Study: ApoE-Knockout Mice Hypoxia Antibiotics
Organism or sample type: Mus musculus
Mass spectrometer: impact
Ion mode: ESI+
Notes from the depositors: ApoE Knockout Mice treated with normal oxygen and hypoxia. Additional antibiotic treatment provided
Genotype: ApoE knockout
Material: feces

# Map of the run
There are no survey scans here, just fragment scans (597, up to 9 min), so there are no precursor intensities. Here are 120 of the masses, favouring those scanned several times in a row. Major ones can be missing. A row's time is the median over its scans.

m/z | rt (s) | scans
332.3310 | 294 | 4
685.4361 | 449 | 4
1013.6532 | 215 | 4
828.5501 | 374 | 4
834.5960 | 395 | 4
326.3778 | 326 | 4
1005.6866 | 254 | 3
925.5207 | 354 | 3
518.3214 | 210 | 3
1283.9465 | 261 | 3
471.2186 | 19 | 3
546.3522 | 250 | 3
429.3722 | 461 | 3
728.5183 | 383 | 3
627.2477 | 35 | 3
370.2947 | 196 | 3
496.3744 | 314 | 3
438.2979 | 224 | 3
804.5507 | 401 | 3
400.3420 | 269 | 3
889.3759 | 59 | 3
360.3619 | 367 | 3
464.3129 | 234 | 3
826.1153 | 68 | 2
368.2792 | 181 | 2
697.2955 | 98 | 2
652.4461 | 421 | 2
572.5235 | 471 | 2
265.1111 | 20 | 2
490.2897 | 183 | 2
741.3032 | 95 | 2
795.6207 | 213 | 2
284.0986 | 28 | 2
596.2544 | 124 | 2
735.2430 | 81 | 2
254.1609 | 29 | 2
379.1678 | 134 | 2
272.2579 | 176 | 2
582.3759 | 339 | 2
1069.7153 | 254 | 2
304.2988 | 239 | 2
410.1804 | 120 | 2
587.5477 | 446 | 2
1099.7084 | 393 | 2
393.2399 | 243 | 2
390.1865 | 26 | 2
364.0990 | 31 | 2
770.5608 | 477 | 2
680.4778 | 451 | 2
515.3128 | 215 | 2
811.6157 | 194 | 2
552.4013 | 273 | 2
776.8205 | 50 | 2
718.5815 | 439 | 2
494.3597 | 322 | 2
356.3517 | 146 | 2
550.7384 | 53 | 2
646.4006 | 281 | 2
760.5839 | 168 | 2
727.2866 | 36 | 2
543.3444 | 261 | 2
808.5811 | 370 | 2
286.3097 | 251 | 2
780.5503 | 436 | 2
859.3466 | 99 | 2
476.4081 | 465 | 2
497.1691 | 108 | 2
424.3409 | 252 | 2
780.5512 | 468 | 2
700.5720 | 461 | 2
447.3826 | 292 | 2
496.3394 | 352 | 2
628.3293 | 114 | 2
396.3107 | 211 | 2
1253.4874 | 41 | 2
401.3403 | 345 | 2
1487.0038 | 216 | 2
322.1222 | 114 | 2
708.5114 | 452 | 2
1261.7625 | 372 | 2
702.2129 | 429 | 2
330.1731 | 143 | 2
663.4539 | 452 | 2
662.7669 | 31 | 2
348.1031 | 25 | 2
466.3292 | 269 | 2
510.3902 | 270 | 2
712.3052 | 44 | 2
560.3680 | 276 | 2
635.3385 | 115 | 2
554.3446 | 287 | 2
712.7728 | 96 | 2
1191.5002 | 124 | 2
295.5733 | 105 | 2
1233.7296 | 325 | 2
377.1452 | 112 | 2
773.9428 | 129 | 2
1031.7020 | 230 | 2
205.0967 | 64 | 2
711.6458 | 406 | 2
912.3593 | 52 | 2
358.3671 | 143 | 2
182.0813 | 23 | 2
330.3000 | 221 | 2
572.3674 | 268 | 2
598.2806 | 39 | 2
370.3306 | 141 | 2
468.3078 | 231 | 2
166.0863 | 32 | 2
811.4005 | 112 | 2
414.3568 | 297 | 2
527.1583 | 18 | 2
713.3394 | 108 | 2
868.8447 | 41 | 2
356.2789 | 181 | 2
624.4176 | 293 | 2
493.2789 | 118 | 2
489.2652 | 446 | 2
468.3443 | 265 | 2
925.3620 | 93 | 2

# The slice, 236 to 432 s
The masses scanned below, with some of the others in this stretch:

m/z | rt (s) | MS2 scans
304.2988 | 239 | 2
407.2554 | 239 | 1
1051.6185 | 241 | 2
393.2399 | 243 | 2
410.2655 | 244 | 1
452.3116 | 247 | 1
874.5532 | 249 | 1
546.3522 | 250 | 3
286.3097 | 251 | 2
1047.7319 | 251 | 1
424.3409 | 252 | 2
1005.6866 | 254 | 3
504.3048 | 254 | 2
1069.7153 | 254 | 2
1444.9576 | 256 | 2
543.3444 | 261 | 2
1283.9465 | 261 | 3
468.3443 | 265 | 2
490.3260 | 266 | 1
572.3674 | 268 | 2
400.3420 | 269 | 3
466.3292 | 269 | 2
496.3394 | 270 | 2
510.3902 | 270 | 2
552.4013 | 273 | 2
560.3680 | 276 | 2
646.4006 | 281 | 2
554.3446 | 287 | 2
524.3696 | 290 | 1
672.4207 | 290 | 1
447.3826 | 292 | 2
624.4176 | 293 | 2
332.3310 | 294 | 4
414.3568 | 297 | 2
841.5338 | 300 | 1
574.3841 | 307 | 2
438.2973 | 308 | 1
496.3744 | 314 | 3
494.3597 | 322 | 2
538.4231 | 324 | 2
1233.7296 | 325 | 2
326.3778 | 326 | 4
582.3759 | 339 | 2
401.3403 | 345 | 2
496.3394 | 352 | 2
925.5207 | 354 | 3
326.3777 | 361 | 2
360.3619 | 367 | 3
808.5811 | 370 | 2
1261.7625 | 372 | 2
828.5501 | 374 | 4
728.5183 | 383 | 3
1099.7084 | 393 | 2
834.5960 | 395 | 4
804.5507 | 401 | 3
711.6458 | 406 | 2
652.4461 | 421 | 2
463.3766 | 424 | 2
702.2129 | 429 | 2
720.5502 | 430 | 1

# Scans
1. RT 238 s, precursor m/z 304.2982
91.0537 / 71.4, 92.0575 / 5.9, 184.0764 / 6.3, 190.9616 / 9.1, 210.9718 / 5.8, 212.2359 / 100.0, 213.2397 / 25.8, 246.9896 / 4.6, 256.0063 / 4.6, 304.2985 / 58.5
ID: The ion is C21H38N+. Confidence 0.97. Class: Benzene and substituted derivatives. A better scan would help confirm this.
Peak assignments:
91.0537 C7H7+
212.2359 C14H30N+ (loss of C7H8)
304.2985 C21H38N+ (precursor)

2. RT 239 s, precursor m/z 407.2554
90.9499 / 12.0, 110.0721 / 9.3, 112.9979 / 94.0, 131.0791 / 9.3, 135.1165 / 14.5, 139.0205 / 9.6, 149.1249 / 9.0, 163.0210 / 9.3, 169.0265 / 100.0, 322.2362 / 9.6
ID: Ion C20H40O6P+, likely [M+H]+ of C20H39O6P; structure open. A better scan would help confirm this. Confidence 0.76.
Peak assignments:
135.1165 C10H15+
169.0265 C4H10O5P+
Possible structures (probability):
CCCCCCCCCCCCCCCC(=O)OCC1COP(=O)(OC)O1 as [M+H]+ (in silico) (0.11)
CCCCCCCCCCCCCCCC(=O)OCC(O)COP(=O)(O)OC as [M+H-H2O]+ (0.06)
not listed (0.83)

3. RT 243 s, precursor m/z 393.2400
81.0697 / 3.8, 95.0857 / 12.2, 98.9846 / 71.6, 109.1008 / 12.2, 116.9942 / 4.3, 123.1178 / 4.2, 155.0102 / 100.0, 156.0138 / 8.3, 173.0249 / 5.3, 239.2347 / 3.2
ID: The ion is C19H38O6P+. Confidence 0.99. Class: Glycerophospholipids.
Peak assignments:
95.0857 C7H11+
98.9846 H4O4P+
109.1008 C8H13+
155.0102 C3H8O5P+

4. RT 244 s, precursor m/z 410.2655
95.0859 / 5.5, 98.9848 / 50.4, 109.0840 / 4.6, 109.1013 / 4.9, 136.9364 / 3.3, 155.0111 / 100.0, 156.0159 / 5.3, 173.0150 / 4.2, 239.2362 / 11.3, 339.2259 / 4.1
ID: Ion formula probably C19H41NO6P+. A better scan would help confirm this.

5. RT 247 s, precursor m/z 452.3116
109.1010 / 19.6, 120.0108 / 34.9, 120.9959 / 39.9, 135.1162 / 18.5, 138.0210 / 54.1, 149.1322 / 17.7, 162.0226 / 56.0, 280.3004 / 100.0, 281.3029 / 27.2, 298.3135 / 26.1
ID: The ion is C22H47NO6P+. A better scan would help confirm this.

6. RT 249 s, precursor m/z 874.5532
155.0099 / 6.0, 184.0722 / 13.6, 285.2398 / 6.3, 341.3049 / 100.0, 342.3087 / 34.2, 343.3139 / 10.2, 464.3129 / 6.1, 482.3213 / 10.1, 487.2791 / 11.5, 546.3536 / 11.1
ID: Ion formula probably C42H86NO13P2+. Confidence 0.59.
Peak assignments:
155.0099 C3H8O5P+
184.0722 C5H15NO4P+
341.3049 C21H41O3+
482.3213 C23H49NO7P+
546.3536 C28H53NO7P+
Possible structures for C42H82O13P2 [M+NH4]+ (probability):
CCCCCCCCC=CCCCCCCCC(=O)OCC(COP(=O)(O)OCC(O)COP(=O)(O)O)OC(=O)CCCCCCCCCCCCCCCCC (0.15)
CCCCCCC=CCCCCCCCCCC(=O)OC(COC(=O)CCCCCCCCCCCCCCCCC)COP(=O)(O)OCC(O)COP(=O)(O)O (0.10)
CCCCCCC=CCCCCCCCCCC(=O)OCC(COP(=O)(O)OCC(O)COP(=O)(O)O)OC(=O)CCCCCCCCCCCCCCCCC (0.09)
CCCCCCCCCCCC=CCCCCC(=O)OCC(COP(=O)(O)OCC(O)COP(=O)(O)O)OC(=O)CCCCCCCCCCCCCCCCC (0.07)
CCCCCCCCC=CCCCCCCCC(=O)OC(COC(=O)CCCCCCCCCCCCCCCCC)COP(=O)(O)OCC(O)COP(=O)(O)O (0.07)
not listed (0.52)

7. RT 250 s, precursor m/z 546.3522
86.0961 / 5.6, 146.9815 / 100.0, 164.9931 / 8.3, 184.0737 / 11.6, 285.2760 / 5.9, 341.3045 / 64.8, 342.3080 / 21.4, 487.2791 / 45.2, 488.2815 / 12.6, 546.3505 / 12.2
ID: Likely the lipid LPC 18:0 (C26H54NO7P, [M+Na]+). Confidence 0.76.
Peak assignments:
86.0961 C5H12N+
146.9815 C2H5NaO4P+
341.3045 C21H41O3+
487.2791 C23H45NaO7P+ (loss of C3H9N)
546.3505 C26H54NNaO7P+ (precursor)

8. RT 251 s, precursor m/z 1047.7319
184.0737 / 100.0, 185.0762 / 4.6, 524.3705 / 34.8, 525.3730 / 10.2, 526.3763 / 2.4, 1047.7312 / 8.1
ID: Appears at about the same time as scan 7, and together they fit one molecule, C26H54NO7P, as [M+Na]+ there and [2M+H]+ here. So this ion is probably C52H109N2O14P2+.
Peak assignments:
184.0737 C5H15NO4P+
1047.7312 C52H109N2O14P2+ (precursor)

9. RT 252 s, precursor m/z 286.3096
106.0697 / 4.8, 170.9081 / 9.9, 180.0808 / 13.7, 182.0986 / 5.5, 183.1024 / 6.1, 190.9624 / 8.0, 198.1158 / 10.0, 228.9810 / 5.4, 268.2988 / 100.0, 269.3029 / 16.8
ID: Tentatively the lipid SPB 18:0;O (C18H39NO, [M+H]+). Confidence 0.59.
Peak assignments:
268.2988 C18H38N+ (loss of H2O)

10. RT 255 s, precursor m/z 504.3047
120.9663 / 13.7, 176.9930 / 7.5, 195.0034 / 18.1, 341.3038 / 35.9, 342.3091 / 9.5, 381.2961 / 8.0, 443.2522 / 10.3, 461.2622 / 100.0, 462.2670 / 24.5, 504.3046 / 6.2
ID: Likely the lipid LPE 18:0 (C23H48NO7P, [M+Na]+). A better scan would help confirm this. Confidence 0.71.
Peak assignments:
195.0034 C3H9NaO6P+
341.3038 C21H41O3+ (loss of C2H7NNaO4P)
381.2961 C21H42NaO4+ (loss of C2H6NO3P)
443.2522 C21H41NaO6P+ (loss of C2H7NO)
461.2622 C21H43NaO7P+ (loss of C2H5N)
504.3046 C23H48NNaO7P+ (precursor)

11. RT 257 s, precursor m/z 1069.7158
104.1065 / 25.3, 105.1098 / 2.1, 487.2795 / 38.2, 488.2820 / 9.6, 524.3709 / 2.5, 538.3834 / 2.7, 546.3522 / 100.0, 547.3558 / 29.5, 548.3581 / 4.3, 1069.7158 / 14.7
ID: Appears at about the same time as scan 7, and the two masses fit one molecule, C26H54NO7P, as [M+Na]+ there and [2M+Na]+ here. The ion is then C52H108N2NaO14P2+.

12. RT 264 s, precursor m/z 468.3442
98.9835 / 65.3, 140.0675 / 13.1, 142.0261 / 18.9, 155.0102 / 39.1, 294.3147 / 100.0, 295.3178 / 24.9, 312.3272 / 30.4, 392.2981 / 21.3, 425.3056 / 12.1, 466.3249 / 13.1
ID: Tentatively the lipid LPE O-18:0 (C23H50NO6P, [M+H]+). Confidence 0.61.
Peak assignments:
98.9835 H4O4P+
142.0261 C2H9NO4P+
155.0102 C3H8O5P+
294.3147 C20H40N+
312.3272 C20H42NO+ (loss of C3H9O5P)

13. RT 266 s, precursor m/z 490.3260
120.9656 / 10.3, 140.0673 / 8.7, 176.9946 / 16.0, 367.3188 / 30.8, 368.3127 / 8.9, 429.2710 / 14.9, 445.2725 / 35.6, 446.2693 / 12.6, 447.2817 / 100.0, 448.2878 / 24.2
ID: Comes out with scan 12, and together they fit one molecule, C23H50NO6P, as [M+H]+ there and [M+Na]+ here. Likely the lipid LPE O-18:0 (C23H50NO6P, [M+Na]+). Another ion of the same compound would help confirm this. Confidence 0.76.
Peak assignments:
140.0673 C5H11NNaO2+
367.3188 C21H44NaO3+ (loss of C2H6NO3P)
368.3127 C20H43NNaO3+ (loss of C3H7O3P)
429.2710 C21H43NaO5P+ (loss of C2H7NO)
447.2817 C21H45NaO6P+ (loss of C2H5N)

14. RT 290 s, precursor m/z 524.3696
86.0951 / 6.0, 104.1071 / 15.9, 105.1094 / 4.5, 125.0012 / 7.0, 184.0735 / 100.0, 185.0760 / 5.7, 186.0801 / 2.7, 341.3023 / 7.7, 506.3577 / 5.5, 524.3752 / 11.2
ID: lysophosphatidylcholine; LPC 18:0; C26H54NO7P; [M+H]+.
Peak assignments:
104.1071 C5H14NO+
184.0735 C5H15NO4P+
506.3577 C26H53NO6P+ (loss of H2O)
524.3752 C26H55NO7P+ (precursor)

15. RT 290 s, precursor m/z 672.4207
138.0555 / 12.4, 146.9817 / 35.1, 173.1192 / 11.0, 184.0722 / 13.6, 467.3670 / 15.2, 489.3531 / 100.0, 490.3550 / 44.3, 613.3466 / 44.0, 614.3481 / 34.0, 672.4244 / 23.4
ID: Lipid PC 25:1;O (C33H64NO9P, [M+Na]+); chains and positions are not fixed. Confidence 0.91.
Peak assignments:
138.0555 C7H8NO2+
146.9817 C2H5NaO4P+
173.1192 C12H15N+•
489.3531 C28H50NaO5+ (loss of C5H14NO4P)
613.3466 C30H55NaO9P+ (loss of C3H9N)
672.4244 C33H64NNaO9P+ (precursor)

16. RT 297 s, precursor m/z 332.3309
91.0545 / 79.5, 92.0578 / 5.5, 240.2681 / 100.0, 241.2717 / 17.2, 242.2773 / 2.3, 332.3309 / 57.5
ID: [M]+ of C23H42N: Benzyl-dimethyl-tetradecylammonium, CCCCCCCCCCCCCC[N+](C)(C)Cc1ccccc1, or an isomer much like it. Confidence 0.97.
Peak assignments:
91.0545 C7H7+
240.2681 C16H34N+ (loss of C7H8)
332.3309 C23H42N+ (precursor)

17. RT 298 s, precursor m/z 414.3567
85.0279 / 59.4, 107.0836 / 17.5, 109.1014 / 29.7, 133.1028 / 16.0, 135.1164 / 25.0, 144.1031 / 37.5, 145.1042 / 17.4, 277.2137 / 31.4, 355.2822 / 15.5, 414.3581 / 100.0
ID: acylcarnitine; CAR 17:0; C24H47NO4; [M+H]+.
Peak assignments:
85.0279 C4H5O2+
109.1014 C8H13+
135.1164 C10H15+
355.2822 C21H39O4+ (loss of C3H9N)
414.3581 C24H48NO4+ (precursor)

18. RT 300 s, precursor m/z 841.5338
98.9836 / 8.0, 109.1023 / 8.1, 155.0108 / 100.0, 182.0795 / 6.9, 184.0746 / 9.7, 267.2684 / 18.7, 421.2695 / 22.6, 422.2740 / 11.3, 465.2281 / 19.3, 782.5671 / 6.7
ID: Ion formula probably C42H83O12P2+. Another ion of the same compound would help confirm this. Confidence 0.72.
Peak assignments:
98.9836 H4O4P+
155.0108 C3H8O5P+
267.2684 C18H35O+
421.2695 C21H42O6P+

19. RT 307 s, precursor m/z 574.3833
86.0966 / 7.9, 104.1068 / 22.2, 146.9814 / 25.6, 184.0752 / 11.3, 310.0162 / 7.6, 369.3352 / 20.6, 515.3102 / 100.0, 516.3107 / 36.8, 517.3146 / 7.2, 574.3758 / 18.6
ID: Ion C28H58NNaO7P+, likely [M+Na]+ of C28H58NO7P; structure open. Confidence 0.91.
Peak assignments:
86.0966 C5H12N+
104.1068 C5H14NO+
146.9814 C2H5NaO4P+
184.0752 C12H10NO+
369.3352 C23H45O3+
515.3102 C25H49NaO7P+ (loss of C3H9N)

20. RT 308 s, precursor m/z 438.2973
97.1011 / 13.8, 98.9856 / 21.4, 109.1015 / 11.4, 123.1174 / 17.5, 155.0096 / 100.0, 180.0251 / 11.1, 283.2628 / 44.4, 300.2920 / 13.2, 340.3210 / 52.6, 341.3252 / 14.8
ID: Ion C21H45NO6P+, likely [M+H]+ of C21H44NO6P; structure open. A better scan would help confirm this. Confidence 0.73.
Peak assignments:
97.1011 C7H13+
109.1015 C8H13+
123.1174 C9H15+
155.0096 C3H8O5P+
283.2628 C18H35O2+ (loss of C3H10NO4P)
340.3210 C21H42NO2+ (loss of H3PO4)

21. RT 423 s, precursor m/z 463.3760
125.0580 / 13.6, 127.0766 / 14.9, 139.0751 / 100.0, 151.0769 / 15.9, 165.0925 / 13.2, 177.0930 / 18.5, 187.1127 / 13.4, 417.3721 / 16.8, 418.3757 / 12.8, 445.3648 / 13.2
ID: Ion formula probably C29H51O4+.

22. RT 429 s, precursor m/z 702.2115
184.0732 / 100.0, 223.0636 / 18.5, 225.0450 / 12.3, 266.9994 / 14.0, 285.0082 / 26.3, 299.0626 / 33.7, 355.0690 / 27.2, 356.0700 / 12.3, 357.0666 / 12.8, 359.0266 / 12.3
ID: Reads as siloxane background ion. Confidence 0.95.

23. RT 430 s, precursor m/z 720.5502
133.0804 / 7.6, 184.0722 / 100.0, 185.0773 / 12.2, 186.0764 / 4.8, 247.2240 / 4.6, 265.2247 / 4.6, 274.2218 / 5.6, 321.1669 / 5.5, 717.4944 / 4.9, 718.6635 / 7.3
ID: Likely the lipid PC 31:0 (C39H78NO8P, [M+H]+). A better scan would help confirm this. Confidence 0.75.
Peak assignments:
184.0722 C5H15NO4P+

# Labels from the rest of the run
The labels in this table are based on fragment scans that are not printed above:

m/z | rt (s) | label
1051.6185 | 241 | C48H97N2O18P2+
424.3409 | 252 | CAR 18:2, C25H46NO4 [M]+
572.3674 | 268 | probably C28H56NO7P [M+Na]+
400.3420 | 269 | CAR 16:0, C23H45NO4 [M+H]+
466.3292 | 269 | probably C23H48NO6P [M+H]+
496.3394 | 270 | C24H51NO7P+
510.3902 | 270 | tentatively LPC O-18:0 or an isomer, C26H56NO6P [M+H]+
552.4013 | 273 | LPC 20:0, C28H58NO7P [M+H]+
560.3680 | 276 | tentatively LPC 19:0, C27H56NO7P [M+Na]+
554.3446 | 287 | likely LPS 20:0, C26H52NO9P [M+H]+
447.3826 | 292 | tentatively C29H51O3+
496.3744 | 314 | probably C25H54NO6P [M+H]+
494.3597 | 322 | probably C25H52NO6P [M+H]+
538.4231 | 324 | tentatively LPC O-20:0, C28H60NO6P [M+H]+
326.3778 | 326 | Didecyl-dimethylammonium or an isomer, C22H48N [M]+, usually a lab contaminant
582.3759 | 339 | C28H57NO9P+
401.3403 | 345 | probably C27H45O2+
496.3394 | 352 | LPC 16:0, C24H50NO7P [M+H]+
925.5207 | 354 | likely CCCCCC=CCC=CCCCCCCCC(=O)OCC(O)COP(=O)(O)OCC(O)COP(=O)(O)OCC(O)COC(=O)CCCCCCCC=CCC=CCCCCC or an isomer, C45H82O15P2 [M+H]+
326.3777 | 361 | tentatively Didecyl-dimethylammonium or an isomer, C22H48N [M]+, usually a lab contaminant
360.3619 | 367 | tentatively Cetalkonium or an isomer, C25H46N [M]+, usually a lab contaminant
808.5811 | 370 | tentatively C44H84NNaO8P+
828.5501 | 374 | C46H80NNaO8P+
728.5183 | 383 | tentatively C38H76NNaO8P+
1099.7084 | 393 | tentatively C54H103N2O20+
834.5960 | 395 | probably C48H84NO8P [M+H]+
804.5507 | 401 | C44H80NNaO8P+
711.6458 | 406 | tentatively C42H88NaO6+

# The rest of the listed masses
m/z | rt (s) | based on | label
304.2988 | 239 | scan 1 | probably C21H38N+
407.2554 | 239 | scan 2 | probably C20H39O6P [M+H]+
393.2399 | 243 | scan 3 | C19H38O6P+
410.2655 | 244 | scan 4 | tentatively C19H41NO6P+
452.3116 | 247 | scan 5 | probably C22H47NO6P+
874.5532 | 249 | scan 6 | tentatively C42H86NO13P2+
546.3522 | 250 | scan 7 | likely LPC 18:0, C26H54NO7P [M+Na]+
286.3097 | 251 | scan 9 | tentatively SPB 18:0;O, C18H39NO [M+H]+
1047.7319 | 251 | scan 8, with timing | probably [2M+H]+ of the molecule that gives 546.3522 (likely LPC 18:0)
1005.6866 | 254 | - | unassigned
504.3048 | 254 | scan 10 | likely LPE 18:0, C23H48NO7P [M+Na]+
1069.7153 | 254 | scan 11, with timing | probably [2M+Na]+ of the molecule that gives 546.3522 (likely LPC 18:0)
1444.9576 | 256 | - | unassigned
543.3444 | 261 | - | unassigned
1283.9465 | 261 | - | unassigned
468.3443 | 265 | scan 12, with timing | probably [M+H]+ of the molecule that gives 490.3260 (likely LPE O-18:0)
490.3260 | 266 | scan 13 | likely LPE O-18:0, C23H50NO6P [M+Na]+
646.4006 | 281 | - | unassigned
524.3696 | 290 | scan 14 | LPC 18:0, C26H54NO7P [M+H]+
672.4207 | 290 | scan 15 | PC 25:1;O, C33H64NO9P [M+Na]+
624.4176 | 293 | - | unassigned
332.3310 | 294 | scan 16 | Benzyl-dimethyl-tetradecylammonium or an isomer, C23H42N [M]+, usually a lab contaminant
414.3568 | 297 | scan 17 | CAR 17:0, C24H47NO4 [M+H]+
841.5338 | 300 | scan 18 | tentatively C42H83O12P2+
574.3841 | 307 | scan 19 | probably C28H58NO7P [M+Na]+
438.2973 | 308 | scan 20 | probably C21H44NO6P [M+H]+
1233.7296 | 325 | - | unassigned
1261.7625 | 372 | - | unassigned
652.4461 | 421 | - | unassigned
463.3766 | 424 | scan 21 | tentatively C29H51O4+
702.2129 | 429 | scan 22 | probably a siloxane background ion
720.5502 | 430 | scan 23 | likely PC 31:0, C39H78NO8P [M+H]+

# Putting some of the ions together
- At 250 s, 3 masses probably come from one molecule, likely LPC 18:0 (C26H54NO7P): 546.3522 [M+Na]+, 1047.7319 [2M+H]+ and 1069.7153 [2M+Na]+.
- At 266 s, 2 masses probably come from one molecule, likely LPE O-18:0 (C23H50NO6P): 490.3260 [M+Na]+ and 468.3443 [M+H]+.